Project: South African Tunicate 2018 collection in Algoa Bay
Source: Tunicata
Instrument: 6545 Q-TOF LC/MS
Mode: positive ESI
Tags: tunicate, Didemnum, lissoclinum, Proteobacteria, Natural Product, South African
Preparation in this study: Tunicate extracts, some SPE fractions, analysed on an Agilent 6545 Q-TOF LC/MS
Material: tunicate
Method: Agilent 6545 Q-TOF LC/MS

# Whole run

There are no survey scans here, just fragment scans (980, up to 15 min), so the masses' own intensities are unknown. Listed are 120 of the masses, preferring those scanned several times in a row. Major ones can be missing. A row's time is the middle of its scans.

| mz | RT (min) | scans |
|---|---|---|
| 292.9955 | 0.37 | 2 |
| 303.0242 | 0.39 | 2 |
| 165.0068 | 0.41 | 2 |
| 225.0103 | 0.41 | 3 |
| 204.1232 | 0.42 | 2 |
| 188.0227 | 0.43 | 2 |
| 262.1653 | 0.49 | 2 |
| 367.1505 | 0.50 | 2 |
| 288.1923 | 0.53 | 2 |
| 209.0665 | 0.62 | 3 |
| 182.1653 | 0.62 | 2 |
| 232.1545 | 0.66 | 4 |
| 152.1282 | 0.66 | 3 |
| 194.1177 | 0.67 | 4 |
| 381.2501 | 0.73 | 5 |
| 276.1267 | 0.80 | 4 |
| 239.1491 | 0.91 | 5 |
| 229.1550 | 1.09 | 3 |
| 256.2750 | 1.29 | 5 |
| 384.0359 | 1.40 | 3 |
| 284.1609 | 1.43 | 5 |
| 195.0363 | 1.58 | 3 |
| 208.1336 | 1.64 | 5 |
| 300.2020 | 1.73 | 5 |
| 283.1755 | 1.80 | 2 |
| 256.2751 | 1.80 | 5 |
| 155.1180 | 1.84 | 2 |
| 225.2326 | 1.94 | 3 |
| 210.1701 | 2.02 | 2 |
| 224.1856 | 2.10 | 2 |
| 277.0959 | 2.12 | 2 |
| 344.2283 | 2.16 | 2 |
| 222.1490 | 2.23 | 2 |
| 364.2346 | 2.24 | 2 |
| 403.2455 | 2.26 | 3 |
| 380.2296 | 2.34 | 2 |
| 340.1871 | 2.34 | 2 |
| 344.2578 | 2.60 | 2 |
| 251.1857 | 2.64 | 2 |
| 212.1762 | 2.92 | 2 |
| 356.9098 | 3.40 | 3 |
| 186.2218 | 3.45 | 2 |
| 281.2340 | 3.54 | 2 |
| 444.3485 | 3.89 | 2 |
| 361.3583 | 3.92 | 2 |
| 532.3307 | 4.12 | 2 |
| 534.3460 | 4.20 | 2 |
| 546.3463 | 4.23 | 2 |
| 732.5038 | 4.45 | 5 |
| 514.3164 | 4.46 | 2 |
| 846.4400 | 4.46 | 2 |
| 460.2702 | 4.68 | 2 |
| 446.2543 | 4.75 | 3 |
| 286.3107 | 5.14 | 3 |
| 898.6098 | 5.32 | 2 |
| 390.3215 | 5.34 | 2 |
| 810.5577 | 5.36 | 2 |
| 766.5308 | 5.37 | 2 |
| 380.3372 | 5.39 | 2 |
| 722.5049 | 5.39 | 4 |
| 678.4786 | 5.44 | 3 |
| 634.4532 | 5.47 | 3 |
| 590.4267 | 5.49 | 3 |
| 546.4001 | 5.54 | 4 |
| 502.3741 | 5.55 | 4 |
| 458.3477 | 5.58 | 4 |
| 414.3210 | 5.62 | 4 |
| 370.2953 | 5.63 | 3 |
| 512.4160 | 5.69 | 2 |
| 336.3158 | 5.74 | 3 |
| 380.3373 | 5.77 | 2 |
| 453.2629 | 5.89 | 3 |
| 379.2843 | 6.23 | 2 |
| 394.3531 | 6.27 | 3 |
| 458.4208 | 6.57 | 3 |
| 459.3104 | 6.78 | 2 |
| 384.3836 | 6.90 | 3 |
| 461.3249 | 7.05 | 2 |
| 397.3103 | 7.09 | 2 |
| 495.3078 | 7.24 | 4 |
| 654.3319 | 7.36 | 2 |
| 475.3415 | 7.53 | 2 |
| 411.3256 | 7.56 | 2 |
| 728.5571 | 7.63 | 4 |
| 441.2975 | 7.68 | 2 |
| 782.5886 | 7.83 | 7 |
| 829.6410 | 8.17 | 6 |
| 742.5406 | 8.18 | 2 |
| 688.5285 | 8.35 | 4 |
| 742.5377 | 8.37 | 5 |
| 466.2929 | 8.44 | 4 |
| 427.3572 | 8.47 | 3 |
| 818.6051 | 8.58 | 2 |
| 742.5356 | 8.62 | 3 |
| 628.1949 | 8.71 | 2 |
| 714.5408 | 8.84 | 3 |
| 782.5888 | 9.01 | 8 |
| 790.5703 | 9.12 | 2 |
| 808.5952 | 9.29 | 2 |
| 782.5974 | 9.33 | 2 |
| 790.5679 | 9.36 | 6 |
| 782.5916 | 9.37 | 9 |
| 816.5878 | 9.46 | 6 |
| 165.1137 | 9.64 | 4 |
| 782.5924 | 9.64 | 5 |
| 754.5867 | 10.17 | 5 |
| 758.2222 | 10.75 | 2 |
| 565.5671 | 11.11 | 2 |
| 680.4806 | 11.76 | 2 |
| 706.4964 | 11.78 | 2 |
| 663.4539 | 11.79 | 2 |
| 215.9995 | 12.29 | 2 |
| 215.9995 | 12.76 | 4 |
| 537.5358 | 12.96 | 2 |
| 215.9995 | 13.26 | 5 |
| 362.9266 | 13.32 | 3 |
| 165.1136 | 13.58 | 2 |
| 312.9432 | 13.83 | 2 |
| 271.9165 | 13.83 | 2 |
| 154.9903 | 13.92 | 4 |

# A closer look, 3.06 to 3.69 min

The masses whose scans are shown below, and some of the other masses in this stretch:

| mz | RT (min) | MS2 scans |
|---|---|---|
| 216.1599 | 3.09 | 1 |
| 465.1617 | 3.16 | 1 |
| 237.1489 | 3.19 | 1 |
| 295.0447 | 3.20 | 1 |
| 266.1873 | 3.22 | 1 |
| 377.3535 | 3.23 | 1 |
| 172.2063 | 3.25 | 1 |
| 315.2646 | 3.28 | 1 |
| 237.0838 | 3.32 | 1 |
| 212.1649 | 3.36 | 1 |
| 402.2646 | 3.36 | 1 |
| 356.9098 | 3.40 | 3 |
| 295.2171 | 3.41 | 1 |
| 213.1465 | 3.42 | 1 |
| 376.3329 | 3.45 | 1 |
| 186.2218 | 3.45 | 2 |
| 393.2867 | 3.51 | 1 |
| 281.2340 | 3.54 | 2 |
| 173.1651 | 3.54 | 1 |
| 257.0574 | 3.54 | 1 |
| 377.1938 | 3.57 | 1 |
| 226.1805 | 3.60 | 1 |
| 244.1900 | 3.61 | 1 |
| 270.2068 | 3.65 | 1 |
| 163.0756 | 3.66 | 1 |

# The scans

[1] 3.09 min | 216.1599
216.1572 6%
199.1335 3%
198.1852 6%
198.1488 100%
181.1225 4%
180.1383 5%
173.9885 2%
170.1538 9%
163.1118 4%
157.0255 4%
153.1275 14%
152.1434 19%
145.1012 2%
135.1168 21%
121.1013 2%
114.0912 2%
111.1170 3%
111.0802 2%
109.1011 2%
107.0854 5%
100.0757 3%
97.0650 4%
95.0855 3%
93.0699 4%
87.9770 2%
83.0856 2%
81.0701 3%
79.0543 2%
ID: Likely formula C11H21NO3 ([M+H]+, ion C11H22NO3+). Estimated probability 1.00.
Ranked candidates for C11H21NO3 [M+H]+:
  11-amino-11-oxoundecanoic acid, NC(=O)CCCCCCCCCC(=O)O (in silico) (0.19)
  11-amino-2-oxoundecanoic acid, NCCCCCCCCCC(=O)C(=O)O (0.03)
  none of these (0.78)
Annotated peaks:
  m/z 93.0699 C7H9+
  m/z 97.0650 C6H9O+
  m/z 107.0854 C8H11+
  m/z 135.1168 C10H15+
  m/z 152.1434 C10H18N+ (loss of CH2O2 + H2O)
  m/z 153.1275 C10H17O+ (loss of CH5NO2)
  m/z 170.1538 C10H20NO+ (loss of CH2O2)
  m/z 180.1383 C11H18NO+ (loss of 2 H2O)
  m/z 181.1225 C11H17O2+ (loss of H2O + NH3)
  m/z 198.1488 C11H20NO2+ (loss of H2O)
  m/z 216.1572 C11H22NO3+ (precursor)

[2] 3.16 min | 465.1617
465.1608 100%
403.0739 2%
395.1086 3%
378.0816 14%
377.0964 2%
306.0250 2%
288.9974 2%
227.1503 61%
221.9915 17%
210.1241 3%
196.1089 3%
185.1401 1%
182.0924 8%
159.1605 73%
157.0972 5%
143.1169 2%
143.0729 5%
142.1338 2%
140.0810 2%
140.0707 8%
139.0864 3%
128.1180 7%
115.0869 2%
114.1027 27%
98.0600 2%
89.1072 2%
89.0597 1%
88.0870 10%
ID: By mass alone: 159.1605 C7H19N4+, 88.0870 C3H10N3+. Ranked ion formulas (unconfirmed): C20H25N4O9+ 0.11.

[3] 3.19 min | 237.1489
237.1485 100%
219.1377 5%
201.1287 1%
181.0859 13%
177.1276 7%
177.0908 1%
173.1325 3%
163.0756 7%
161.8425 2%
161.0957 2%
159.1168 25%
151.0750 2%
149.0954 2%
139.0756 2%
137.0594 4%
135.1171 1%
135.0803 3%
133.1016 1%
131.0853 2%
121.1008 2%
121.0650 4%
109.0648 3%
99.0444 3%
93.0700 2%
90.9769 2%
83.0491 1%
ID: Ion formula C14H21O3+; adduct and structure open. Estimated probability 1.00.
Annotated peaks:
  m/z 83.0491 C5H7O+
  m/z 93.0700 C7H9+
  m/z 99.0444 C5H7O2+
  m/z 109.0648 C7H9O+
  m/z 121.0650 C8H9O+
  m/z 121.1008 C9H13+
  m/z 131.0853 C10H11+
  m/z 133.1016 C10H13+
  m/z 135.0803 C9H11O+
  m/z 135.1171 C10H15+
  m/z 137.0594 C8H9O2+
  m/z 139.0756 C8H11O2+ (loss of C6H10O)
  m/z 149.0954 C10H13O+ (loss of C4H8O2)
  m/z 151.0750 C9H11O2+ (loss of C5H10O)
  m/z 159.1168 C12H15+ (loss of C2H6O3)
  m/z 161.0957 C11H13O+ (loss of C3H8O2)
  m/z 163.0756 C10H11O2+ (loss of C4H10O)
  m/z 173.1325 C13H17+ (loss of CH2O2 + H2O)
  m/z 177.0908 C11H13O2+ (loss of C3H8O)
  m/z 177.1276 C12H17O+ (loss of C2H4O2)
  m/z 181.0859 C10H13O3+ (loss of C4H8)
  m/z 201.1287 C14H17O+ (loss of 2 H2O)
  m/z 219.1377 C14H19O2+ (loss of H2O)
  m/z 237.1485 C14H21O3+ (precursor)

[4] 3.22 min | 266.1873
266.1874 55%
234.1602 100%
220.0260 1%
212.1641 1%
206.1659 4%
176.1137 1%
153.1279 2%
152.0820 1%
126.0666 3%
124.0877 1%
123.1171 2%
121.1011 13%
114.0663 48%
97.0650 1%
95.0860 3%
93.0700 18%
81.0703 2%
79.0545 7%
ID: Precursor loses CH4O to 234.1602. By mass alone: 121.1011 C9H13+, 93.0700 C7H9+, 79.0545 C6H7+. Ranked ion formulas (unconfirmed): C14H24N3O2+ 0.36.

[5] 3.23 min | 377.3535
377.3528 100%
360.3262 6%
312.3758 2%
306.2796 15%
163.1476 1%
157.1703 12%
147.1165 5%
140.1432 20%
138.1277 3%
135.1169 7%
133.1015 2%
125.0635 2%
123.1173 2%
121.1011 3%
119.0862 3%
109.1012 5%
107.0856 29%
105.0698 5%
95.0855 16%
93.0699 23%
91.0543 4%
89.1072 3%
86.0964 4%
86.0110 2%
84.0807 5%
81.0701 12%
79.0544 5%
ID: Likely formula C24H44N2O ([M+H]+, ion C24H45N2O+). Estimated probability 0.77.
Annotated peaks:
  m/z 79.0544 C6H7+
  m/z 81.0701 C6H9+
  m/z 84.0807 C5H10N+
  m/z 86.0964 C5H12N+
  m/z 89.1072 C4H13N2+
  m/z 91.0543 C7H7+
  m/z 93.0699 C7H9+
  m/z 95.0855 C7H11+
  m/z 105.0698 C8H9+
  m/z 107.0856 C8H11+
  m/z 109.1012 C8H13+
  m/z 119.0862 C9H11+
  m/z 121.1011 C9H13+
  m/z 123.1173 C9H15+
  m/z 133.1015 C10H13+
  m/z 135.1169 C10H15+
  m/z 138.1277 C9H16N+
  m/z 140.1432 C9H18N+
  m/z 147.1165 C11H15+
  m/z 157.1703 C9H21N2+
  m/z 163.1476 C12H19+
  m/z 306.2796 C20H36NO+ (loss of C4H9N)
  m/z 360.3262 C24H42NO+ (loss of NH3)
  m/z 377.3528 C24H45N2O+ (precursor)

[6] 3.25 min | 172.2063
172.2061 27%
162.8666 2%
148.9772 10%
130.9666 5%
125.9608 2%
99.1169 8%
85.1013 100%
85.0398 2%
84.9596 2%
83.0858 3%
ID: Ion formula C11H26N+; adduct and structure open. Estimated probability 1.00. Likely class: Organonitrogen compounds.
Annotated peaks:
  m/z 85.1013 C6H13+ (loss of C5H13N)
  m/z 99.1169 C7H15+ (loss of C4H11N)
  m/z 172.2061 C11H26N+ (precursor)

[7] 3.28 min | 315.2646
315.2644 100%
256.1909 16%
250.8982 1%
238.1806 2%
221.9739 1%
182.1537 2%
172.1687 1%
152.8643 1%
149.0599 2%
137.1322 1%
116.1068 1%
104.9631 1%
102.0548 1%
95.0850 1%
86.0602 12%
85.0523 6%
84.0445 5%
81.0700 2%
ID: Precursor loses C3H9N to 256.1909. Ranked ion formulas (unconfirmed): C17H35N2O3+ 0.76. The first would be C17H34N2O3 as [M+H]+. If C17H35N2O3+: assigned product ions: 256.1909 C14H26NO3+, 238.1806 C14H24NO2+, 182.1537 C11H20NO+, 172.1687 C10H22NO+, 149.0599 C9H9O2+, 116.1068 C6H14NO+, 102.0548 C4H8NO2+, 95.0850 C7H11+, 86.0602 C4H8NO+, 84.0445 C4H6NO+, 81.0700 C6H9+.

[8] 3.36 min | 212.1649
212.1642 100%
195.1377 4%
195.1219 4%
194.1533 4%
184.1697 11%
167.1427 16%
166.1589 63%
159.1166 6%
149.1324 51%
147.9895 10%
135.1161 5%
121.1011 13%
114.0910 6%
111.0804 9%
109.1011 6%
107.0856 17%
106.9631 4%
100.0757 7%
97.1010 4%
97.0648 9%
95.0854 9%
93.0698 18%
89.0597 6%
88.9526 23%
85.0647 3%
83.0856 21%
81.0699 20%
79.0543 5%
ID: Ion formula C12H22NO2+; adduct and structure open. Estimated probability 1.00.
Ranked candidates:
  azacyclotridecane-2,13-dione, O=C1CCCCCCCCCCC(=O)N1 as [M+H]+ (0.16)
  12-amino-12-oxododecanoic acid, NC(=O)CCCCCCCCCCC(=O)O as [M+H-H2O]+ (in silico) (0.09)
  none of these (0.75)
Annotated peaks:
  m/z 79.0543 C6H7+
  m/z 81.0699 C6H9+
  m/z 83.0856 C6H11+
  m/z 85.0647 C5H9O+
  m/z 93.0698 C7H9+
  m/z 95.0854 C7H11+
  m/z 97.0648 C6H9O+
  m/z 97.1010 C7H13+
  m/z 100.0757 C5H10NO+
  m/z 107.0856 C8H11+
  m/z 109.1011 C8H13+
  m/z 111.0804 C7H11O+
  m/z 114.0910 C6H12NO+ (loss of C6H10O)
  m/z 121.1011 C9H13+ (loss of C3H9NO2)
  m/z 135.1161 C10H15+ (loss of C2H7NO2)
  m/z 149.1324 C11H17+ (loss of CH5NO2)
  m/z 159.1166 C12H15+ (loss of 2 H2O + NH3)
  m/z 166.1589 C11H20N+ (loss of CH2O2)
  m/z 167.1427 C11H19O+ (loss of CH3NO)
  m/z 184.1697 C11H22NO+ (loss of CO)
  m/z 194.1533 C12H20NO+ (loss of H2O)
  m/z 195.1377 C12H19O2+ (loss of NH3)
  m/z 212.1642 C12H22NO2+ (precursor)

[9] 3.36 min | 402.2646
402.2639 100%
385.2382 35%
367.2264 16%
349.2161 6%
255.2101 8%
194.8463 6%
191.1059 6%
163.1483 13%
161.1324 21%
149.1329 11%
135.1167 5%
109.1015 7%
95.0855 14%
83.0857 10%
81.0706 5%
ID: Ion formula C24H36NO4+; adduct and structure open. Estimated probability 0.95. Likely class: Steroids and steroid derivatives.
Annotated peaks:
  m/z 81.0706 C6H9+
  m/z 83.0857 C6H11+
  m/z 95.0855 C7H11+
  m/z 109.1015 C8H13+
  m/z 135.1167 C10H15+
  m/z 149.1329 C11H17+
  m/z 161.1324 C12H17+
  m/z 163.1483 C12H19+
  m/z 191.1059 C12H15O2+
  m/z 255.2101 C19H27+
  m/z 349.2161 C24H29O2+ (loss of 2 H2O + NH3)
  m/z 367.2264 C24H31O3+ (loss of H2O + NH3)
  m/z 385.2382 C24H33O4+ (loss of NH3)
  m/z 402.2639 C24H36NO4+ (precursor)

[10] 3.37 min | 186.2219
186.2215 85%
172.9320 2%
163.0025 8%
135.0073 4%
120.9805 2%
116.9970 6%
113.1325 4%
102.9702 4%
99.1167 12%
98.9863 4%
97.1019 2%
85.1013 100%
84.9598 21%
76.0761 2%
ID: Ion formula C12H28N+; adduct and structure open. Estimated probability 0.99.
Annotated peaks:
  m/z 85.1013 C6H13+
  m/z 99.1167 C7H15+ (loss of C5H13N)
  m/z 186.2215 C12H28N+ (precursor)

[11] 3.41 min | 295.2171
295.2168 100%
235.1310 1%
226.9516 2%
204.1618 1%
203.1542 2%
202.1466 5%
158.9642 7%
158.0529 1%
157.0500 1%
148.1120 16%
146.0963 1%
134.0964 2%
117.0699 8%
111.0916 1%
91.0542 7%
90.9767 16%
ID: Ion formula C20H27N2+; adduct and structure open. Estimated probability 1.00.
Annotated peaks:
  m/z 91.0542 C7H7+
  m/z 111.0916 C6H11N2+
  m/z 117.0699 C9H9+
  m/z 134.0964 C9H12N+
  m/z 148.1120 C10H14N+
  m/z 202.1466 C13H18N2+•
  m/z 203.1542 C13H19N2+ (loss of C7H8)
  m/z 295.2168 C20H27N2+ (precursor)

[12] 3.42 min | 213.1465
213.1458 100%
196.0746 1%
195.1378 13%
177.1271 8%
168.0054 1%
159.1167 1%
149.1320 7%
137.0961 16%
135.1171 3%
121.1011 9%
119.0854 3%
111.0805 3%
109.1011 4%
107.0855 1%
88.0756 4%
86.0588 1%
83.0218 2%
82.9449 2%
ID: By mass alone: 149.1320 C11H17+, 121.1011 C9H13+, 109.1011 C8H13+, 107.0855 C8H11+.

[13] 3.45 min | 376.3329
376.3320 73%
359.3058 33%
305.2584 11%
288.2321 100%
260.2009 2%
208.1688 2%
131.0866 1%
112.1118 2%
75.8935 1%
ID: Likely formula C23H41N3O ([M+H]+, ion C23H42N3O+). Estimated probability 0.99.
Ranked candidates for C23H41N3O [M+H]+:
  NCCCCNCCCNC(=O)CCCC1CCC2C(C1)C1C3CCC3C21 (in silico) (0.19)
  NCCCCNCCCNC(=O)CCCCCCCCCc1ccccc1 (in silico) (0.03)
  none of these (0.78)
Annotated peaks:
  m/z 288.2321 C19H30NO+ (loss of C4H12N2)
  m/z 305.2584 C19H33N2O+ (loss of C4H9N)
  m/z 359.3058 C23H39N2O+ (loss of NH3)
  m/z 376.3320 C23H42N3O+ (precursor)

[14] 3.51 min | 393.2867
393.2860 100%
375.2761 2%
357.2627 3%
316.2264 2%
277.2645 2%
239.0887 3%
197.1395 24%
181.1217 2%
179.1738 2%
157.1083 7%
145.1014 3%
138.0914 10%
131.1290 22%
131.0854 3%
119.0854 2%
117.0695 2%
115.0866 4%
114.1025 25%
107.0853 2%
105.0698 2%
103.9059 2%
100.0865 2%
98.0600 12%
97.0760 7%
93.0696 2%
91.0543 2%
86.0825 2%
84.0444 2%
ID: Likely formula C21H36N4O3 ([M+H]+, ion C21H37N4O3+). Estimated probability 0.83.
Annotated peaks:
  m/z 84.0444 C4H6NO+
  m/z 91.0543 C7H7+
  m/z 93.0696 C7H9+
  m/z 97.0760 C5H9N2+
  m/z 98.0600 C5H8NO+
  m/z 100.0865 C4H10N3+
  m/z 105.0698 C8H9+
  m/z 107.0853 C8H11+
  m/z 114.1025 C5H12N3+
  m/z 115.0866 C5H11N2O+
  m/z 117.0695 C9H9+
  m/z 119.0854 C9H11+
  m/z 131.0854 C10H11+
  m/z 131.1290 C5H15N4+
  m/z 138.0914 C8H12NO+
  m/z 145.1014 C11H13+
  m/z 157.1083 C6H13N4O+
  m/z 181.1217 C11H17O2+
  m/z 197.1395 C9H17N4O+
  m/z 277.2645 C18H33N2+
  m/z 316.2264 C20H30NO2+ (loss of CH7N3O)
  m/z 357.2627 C21H33N4O+ (loss of 2 H2O)
  m/z 375.2761 C21H35N4O2+ (loss of H2O)
  m/z 393.2860 C21H37N4O3+ (precursor)

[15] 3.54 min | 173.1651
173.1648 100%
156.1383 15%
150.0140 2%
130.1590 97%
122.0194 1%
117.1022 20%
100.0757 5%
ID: Likely formula C9H20N2O ([M+H]+, ion C9H21N2O+). Estimated probability 0.99.
Ranked candidates for C9H20N2O [M+H]+:
  1,1-dibutylurea, CCCCN(CCCC)C(N)=O (0.46)
  none of these (0.54)
Annotated peaks:
  m/z 100.0757 C5H10NO+ (loss of C4H11N)
  m/z 117.1022 C5H13N2O+ (loss of C4H8)
  m/z 130.1590 C8H20N+ (loss of HNCO)
  m/z 156.1383 C9H18NO+ (loss of NH3)
  m/z 173.1648 C9H21N2O+ (precursor)

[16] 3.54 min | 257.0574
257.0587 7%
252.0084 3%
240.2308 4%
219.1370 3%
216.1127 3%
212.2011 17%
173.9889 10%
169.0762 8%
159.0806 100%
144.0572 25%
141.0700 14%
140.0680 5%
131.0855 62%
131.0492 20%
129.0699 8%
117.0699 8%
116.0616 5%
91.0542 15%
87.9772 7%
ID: Best ion formula, uncertain: C11H14O5P+. Estimated probability 0.61.
Annotated peaks:
  m/z 91.0542 C7H7+
  m/z 117.0699 C9H9+
  m/z 129.0699 C10H9+
  m/z 131.0492 C9H7O+
  m/z 131.0855 C10H11+
  m/z 141.0700 C11H9+
  m/z 144.0572 C10H8O+•
  m/z 159.0806 C11H11O+ (loss of H3PO4)
  m/z 257.0587 C11H14O5P+ (precursor)

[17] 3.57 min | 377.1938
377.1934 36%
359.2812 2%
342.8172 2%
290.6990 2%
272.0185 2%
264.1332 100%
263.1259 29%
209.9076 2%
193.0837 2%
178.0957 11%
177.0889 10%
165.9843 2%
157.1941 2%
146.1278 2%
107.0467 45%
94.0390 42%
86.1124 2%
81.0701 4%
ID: Ranked ion formulas (unconfirmed): C19H30NaO6+ 0.16.

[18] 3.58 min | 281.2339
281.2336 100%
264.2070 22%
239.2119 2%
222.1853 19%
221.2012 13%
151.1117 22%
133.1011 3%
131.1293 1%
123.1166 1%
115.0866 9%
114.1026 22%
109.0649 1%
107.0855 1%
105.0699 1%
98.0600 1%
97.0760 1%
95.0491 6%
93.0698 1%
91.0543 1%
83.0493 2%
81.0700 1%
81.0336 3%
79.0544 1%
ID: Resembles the [M+H]+ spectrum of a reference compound (CCCCCCCCCC(=O)NCCCCN=C(N)N, m/z 285.2649); the precursor differs by -H4. (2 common, 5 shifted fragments) That gives C15H28N4O ([M+H]+). Most simply four fewer hydrogens (two more double bonds or rings), position undetermined. The formula is firmer than the structure.
Annotated peaks:
  m/z 114.1026 C5H12N3+
  m/z 115.0866 C5H11N2O+
  m/z 151.1117 C10H15O+
  m/z 221.2012 C14H25N2+ (loss of CH4N2O)
  m/z 222.1853 C14H24NO+ (loss of CH5N3)
  m/z 239.2119 C14H27N2O+ (loss of CH2N2)
  m/z 264.2070 C15H26N3O+ (loss of NH3)
  m/z 281.2336 C15H29N4O+ (precursor)

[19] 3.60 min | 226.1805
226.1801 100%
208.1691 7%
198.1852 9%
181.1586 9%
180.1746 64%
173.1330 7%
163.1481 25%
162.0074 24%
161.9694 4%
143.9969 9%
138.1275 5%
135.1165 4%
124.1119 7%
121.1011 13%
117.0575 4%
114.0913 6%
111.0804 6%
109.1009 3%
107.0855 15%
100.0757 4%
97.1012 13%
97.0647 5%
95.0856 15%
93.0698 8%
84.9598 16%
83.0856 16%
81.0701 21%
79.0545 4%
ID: Ion formula C13H24NO2+; adduct and structure open. Estimated probability 1.00.
Ranked candidates:
  13-amino-13-oxotridecanoic acid, NC(=O)CCCCCCCCCCCC(=O)O as [M+H-H2O]+ (in silico) (0.07)
  12-cyanododecanoic acid, N#CCCCCCCCCCCCC(=O)O as [M+H]+ (0.04)
  none of these (0.89)
Annotated peaks:
  m/z 79.0545 C6H7+
  m/z 81.0701 C6H9+
  m/z 83.0856 C6H11+
  m/z 93.0698 C7H9+
  m/z 95.0856 C7H11+
  m/z 97.0647 C6H9O+
  m/z 97.1012 C7H13+
  m/z 100.0757 C5H10NO+
  m/z 107.0855 C8H11+
  m/z 109.1009 C8H13+
  m/z 111.0804 C7H11O+
  m/z 114.0913 C6H12NO+
  m/z 121.1011 C9H13+
  m/z 124.1119 C8H14N+
  m/z 135.1165 C10H15+ (loss of C3H9NO2)
  m/z 138.1275 C9H16N+ (loss of C4H8O2)
  m/z 163.1481 C12H19+ (loss of CH5NO2)
  m/z 173.1330 C13H17+ (loss of 2 H2O + NH3)
  m/z 180.1746 C12H22N+ (loss of CH2O2)
  m/z 181.1586 C12H21O+ (loss of CH3NO)
  m/z 198.1852 C12H24NO+ (loss of CO)
  m/z 208.1691 C13H22NO+ (loss of H2O)
  m/z 226.1801 C13H24NO2+ (precursor)

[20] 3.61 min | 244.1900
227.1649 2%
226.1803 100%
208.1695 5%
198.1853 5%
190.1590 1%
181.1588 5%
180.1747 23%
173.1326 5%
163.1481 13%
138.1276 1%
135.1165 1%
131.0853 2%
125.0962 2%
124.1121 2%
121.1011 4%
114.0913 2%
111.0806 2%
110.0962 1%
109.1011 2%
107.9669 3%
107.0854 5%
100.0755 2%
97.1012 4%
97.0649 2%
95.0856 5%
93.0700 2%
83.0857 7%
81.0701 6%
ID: Likely formula C13H25NO3 ([M+H]+, ion C13H26NO3+). Estimated probability 0.99.
Ranked candidates for C13H25NO3 [M+H]+:
  13-amino-13-oxotridecanoic acid, NC(=O)CCCCCCCCCCCC(=O)O (in silico) (0.21)
  none of these (0.79)
Annotated peaks:
  m/z 81.0701 C6H9+
  m/z 83.0857 C6H11+
  m/z 95.0856 C7H11+
  m/z 97.1012 C7H13+
  m/z 107.0854 C8H11+
  m/z 121.1011 C9H13+
  m/z 163.1481 C12H19+
  m/z 173.1326 C13H17+
  m/z 180.1747 C12H22N+ (loss of CH2O2 + H2O)
  m/z 181.1588 C12H21O+ (loss of CH5NO2)
  m/z 198.1853 C12H24NO+ (loss of CH2O2)
  m/z 208.1695 C13H22NO+ (loss of 2 H2O)
  m/z 226.1803 C13H24NO2+ (loss of H2O)

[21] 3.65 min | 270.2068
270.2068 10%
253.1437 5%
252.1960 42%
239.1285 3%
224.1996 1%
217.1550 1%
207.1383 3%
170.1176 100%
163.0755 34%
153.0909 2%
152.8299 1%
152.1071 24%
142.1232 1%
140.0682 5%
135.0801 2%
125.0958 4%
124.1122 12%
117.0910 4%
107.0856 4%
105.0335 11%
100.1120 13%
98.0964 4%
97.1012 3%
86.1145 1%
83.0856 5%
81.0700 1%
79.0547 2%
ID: Likely formula C15H27NO3 ([M+H]+, ion C15H28NO3+). Estimated probability 0.95.
Annotated peaks:
  m/z 83.0856 C6H11+
  m/z 98.0964 C6H12N+
  m/z 100.1120 C6H14N+
  m/z 105.0335 C7H5O+
  m/z 124.1122 C8H14N+
  m/z 152.1071 C9H14NO+
  m/z 170.1176 C9H16NO2+
  m/z 252.1960 C15H26NO2+ (loss of H2O)
  m/z 270.2068 C15H28NO3+ (precursor)

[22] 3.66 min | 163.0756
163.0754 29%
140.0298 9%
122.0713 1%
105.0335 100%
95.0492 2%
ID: Likely formula C10H10O2 ([M+H]+, ion C10H11O2+). Estimated probability 0.89.
Annotated peaks:
  m/z 105.0335 C7H5O+ (loss of C3H6O)
  m/z 163.0754 C10H11O2+ (precursor)

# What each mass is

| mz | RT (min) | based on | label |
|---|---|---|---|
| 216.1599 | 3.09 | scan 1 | probably C11H21NO3 [M+H]+ |
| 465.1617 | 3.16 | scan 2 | no label |
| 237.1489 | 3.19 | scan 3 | C14H21O3+ |
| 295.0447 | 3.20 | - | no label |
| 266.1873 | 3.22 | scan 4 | no label |
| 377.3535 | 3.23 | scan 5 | probably C24H44N2O [M+H]+ |
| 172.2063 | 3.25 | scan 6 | C11H26N+ |
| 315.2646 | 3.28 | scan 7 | no label |
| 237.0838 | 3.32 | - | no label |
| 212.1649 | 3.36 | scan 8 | C12H22NO2+ |
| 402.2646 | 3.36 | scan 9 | C24H36NO4+ |
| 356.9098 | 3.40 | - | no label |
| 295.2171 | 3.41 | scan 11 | C20H27N2+ |
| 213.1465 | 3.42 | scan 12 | no label |
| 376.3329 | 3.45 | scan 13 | probably C23H41N3O [M+H]+ |
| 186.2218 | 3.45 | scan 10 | C12H28N+ |
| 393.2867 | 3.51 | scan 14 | probably C21H36N4O3 [M+H]+ |
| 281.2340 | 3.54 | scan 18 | probably C15H28N4O [M+H]+ |
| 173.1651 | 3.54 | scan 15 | probably C9H20N2O [M+H]+ |
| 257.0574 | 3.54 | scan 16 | tentatively C11H14O5P+ |
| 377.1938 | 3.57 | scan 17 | no label |
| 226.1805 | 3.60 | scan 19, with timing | probably [M+H-H2O]+ of the molecule that gives 244.1900 (C13H25NO3) |
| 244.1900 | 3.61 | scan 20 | probably C13H25NO3 [M+H]+ |
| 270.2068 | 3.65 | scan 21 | probably C15H27NO3 [M+H]+ |
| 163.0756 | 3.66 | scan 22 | probably C10H10O2 [M+H]+ |

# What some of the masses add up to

- At 3.61 min, 2 masses probably come from one molecule, C13H25NO3: 244.1900 [M+H]+ and 226.1805 [M+H-H2O]+.